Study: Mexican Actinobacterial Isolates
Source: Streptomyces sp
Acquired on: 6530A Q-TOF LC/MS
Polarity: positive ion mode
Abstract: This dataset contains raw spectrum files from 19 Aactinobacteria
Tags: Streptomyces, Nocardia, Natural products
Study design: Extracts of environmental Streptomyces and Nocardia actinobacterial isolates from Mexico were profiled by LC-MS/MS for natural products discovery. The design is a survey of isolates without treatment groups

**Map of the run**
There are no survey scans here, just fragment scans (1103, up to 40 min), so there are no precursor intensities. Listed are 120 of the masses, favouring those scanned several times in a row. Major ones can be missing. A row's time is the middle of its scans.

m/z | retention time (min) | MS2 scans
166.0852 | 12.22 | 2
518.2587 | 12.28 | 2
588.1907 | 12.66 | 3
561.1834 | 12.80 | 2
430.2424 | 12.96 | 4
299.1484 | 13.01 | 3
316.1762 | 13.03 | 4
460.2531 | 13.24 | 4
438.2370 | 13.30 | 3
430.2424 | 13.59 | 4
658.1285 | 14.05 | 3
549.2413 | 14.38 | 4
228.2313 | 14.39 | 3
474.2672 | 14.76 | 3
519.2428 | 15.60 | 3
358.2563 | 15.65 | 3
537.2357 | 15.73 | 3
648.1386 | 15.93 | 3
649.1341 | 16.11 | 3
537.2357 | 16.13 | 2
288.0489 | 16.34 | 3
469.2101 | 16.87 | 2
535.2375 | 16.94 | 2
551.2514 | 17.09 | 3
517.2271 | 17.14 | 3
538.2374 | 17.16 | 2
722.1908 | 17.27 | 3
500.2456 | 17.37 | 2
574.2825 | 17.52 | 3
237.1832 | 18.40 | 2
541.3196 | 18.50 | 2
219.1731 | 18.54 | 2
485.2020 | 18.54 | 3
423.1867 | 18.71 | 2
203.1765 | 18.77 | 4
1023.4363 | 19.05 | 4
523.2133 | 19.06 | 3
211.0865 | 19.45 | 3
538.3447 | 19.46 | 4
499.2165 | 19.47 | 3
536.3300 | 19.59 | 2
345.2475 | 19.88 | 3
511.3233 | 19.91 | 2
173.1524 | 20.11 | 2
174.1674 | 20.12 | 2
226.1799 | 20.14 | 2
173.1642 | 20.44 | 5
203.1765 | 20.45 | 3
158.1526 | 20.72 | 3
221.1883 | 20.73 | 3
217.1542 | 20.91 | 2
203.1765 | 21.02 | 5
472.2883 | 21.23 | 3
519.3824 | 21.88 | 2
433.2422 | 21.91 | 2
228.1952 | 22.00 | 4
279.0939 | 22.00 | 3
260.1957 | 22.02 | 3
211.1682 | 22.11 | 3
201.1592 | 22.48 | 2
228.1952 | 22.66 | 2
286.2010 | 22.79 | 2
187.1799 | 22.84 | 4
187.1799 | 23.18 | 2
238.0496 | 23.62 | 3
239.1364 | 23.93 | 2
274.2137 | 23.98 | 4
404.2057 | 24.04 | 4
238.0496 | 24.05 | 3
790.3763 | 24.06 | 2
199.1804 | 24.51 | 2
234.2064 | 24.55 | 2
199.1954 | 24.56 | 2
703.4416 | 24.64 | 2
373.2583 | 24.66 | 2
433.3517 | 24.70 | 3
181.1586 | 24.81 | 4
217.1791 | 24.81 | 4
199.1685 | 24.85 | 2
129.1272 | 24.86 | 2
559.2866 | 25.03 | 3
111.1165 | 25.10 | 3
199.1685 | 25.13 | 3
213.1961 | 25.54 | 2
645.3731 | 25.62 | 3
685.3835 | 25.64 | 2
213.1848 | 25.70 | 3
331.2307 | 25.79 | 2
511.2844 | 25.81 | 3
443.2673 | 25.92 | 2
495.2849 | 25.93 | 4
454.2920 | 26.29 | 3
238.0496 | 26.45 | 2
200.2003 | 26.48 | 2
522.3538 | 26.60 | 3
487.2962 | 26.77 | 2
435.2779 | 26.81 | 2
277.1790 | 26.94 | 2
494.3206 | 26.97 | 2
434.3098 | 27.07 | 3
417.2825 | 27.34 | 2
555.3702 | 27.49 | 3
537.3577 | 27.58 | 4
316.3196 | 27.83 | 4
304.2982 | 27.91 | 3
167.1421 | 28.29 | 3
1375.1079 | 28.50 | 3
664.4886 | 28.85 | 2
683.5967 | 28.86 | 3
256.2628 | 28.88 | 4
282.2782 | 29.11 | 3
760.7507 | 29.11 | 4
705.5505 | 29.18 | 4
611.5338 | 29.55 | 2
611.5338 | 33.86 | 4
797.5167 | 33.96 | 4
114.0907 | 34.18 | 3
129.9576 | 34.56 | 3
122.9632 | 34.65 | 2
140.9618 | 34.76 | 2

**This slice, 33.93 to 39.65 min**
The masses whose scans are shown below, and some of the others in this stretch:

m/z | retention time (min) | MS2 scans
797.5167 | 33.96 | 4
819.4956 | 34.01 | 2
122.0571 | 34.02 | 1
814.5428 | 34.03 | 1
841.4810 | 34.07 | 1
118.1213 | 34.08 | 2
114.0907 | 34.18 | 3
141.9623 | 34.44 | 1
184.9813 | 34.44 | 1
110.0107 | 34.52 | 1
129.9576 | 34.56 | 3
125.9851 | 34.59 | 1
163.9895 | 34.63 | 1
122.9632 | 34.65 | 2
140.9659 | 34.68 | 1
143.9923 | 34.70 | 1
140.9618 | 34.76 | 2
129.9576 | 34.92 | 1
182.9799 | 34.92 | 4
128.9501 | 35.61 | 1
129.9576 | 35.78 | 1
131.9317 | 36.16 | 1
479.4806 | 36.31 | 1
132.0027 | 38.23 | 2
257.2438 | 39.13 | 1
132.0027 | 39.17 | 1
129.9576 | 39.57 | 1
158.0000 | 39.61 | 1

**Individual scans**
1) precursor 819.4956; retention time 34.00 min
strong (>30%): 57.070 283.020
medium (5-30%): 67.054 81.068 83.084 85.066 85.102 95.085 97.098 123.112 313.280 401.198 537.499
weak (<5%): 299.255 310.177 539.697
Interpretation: Tentatively the lipid PI 31:0 (C40H77O13P, [M+Na]+). This ion alone may not settle the call.
Peak formulas, by exact mass: 57.070: C4H9+ | 67.054: C5H7+ | 83.084: C6H11+ | 85.066: C5H9O+ | 85.102: C6H13+

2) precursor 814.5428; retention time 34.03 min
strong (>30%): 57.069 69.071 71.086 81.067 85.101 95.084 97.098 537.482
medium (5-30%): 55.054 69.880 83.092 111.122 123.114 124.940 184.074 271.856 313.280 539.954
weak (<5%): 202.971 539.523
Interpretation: Comes out with scan 1, and together they fit one molecule, C40H77O13P, as [M+Na]+ there and [M+NH4]+ here. phosphatidylinositol; PI 31:0; C40H77O13P; [M+NH4]+.
Peak formulas, by exact mass: 55.054: C4H7+ | 57.069: C4H9+ | 69.071: C5H9+ | 71.086: C5H11+ | 85.101: C6H13+ | 95.084: C7H11+ | 202.971: C6H4O6P+

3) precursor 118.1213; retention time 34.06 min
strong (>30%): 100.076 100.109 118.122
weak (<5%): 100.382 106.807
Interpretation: Ion formula C6H16NO+; adduct and structure open. A better scan would help confirm this.

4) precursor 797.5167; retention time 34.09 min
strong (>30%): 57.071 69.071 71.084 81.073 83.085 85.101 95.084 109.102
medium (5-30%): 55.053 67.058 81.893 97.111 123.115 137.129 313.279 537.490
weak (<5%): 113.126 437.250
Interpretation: Comes out with scan 2, and the two masses fit one molecule, C40H77O13P, as [M+NH4]+ there and [M+H]+ here. [M+H]+ of PI 31:0, C40H77O13P.
Peak formulas, by exact mass: 55.053: C4H7+ | 57.071: C4H9+ | 69.071: C5H9+ | 71.084: C5H11+ | 83.085: C6H11+ | 85.101: C6H13+ | 95.084: C7H11+ | 109.102: C8H13+ | 537.490: C34H65O4+

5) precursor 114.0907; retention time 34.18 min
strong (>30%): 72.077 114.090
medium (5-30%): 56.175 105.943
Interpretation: Ion formula C6H12NO+; adduct and structure open. A better scan would help confirm this.

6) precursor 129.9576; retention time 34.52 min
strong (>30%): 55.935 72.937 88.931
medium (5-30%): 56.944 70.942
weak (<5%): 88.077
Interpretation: Reads as inorganic or metal-containing ion.

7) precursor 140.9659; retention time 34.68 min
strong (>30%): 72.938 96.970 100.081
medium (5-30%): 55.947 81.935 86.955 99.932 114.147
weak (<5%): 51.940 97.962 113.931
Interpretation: Reads as inorganic or metal-containing ion. A better scan would help confirm this.

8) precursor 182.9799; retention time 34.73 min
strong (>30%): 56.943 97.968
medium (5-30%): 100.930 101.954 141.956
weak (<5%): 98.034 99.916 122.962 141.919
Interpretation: Reads as inorganic or metal-containing ion.

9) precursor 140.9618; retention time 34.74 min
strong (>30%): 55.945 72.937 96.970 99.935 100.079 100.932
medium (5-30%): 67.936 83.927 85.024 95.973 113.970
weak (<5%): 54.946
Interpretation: Reads as inorganic or metal-containing ion. A better scan would help confirm this.

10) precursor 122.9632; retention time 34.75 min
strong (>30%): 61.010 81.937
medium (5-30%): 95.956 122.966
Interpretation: Reads as inorganic or metal-containing ion. A better scan would help confirm this.

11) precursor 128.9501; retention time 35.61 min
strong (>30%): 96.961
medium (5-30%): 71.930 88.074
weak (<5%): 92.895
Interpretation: Ion formula probably C2H3Cl2O2+.

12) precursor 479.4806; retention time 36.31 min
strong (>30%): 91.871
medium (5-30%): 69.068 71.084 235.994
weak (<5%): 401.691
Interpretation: Small ions: 71.084 C5H11+, 69.068 C5H9+.

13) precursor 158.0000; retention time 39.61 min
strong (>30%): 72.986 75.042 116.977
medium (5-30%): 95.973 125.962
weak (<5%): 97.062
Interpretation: Reads as inorganic or metal-containing ion.

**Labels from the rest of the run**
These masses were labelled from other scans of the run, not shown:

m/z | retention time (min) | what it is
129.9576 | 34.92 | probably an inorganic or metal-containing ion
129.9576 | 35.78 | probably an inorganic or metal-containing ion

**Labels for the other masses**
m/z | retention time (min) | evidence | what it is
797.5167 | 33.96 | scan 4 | PI 31:0, C40H77O13P [M+H]+
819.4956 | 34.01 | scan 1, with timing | probably [M+Na]+ of the molecule that gives 797.5167 (PI 31:0)
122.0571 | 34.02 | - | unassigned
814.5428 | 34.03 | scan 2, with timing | probably [M+NH4]+ of the molecule that gives 797.5167 (PI 31:0)
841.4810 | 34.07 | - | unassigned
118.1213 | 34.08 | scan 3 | probably C6H16NO+
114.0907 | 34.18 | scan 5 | probably C6H12NO+
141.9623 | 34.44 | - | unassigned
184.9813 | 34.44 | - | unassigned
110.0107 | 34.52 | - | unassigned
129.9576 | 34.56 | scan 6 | probably an inorganic or metal-containing ion
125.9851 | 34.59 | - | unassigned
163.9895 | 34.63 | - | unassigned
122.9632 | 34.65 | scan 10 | probably an inorganic or metal-containing ion
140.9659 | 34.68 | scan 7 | probably an inorganic or metal-containing ion
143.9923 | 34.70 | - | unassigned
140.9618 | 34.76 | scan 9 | probably an inorganic or metal-containing ion
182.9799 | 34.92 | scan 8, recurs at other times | probably an inorganic or metal-containing ion (perhaps background, or a peak's tail)
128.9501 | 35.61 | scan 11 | tentatively C2H3Cl2O2+
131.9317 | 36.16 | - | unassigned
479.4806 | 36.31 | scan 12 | unassigned
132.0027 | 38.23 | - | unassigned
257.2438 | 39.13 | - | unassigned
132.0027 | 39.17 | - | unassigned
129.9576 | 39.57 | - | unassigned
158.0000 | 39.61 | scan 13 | probably an inorganic or metal-containing ion

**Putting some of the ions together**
- At 33.96 min, 3 masses probably come from one molecule, PI 31:0 (C40H77O13P): 797.5167 [M+H]+, 819.4956 [M+Na]+ and 814.5428 [M+NH4]+.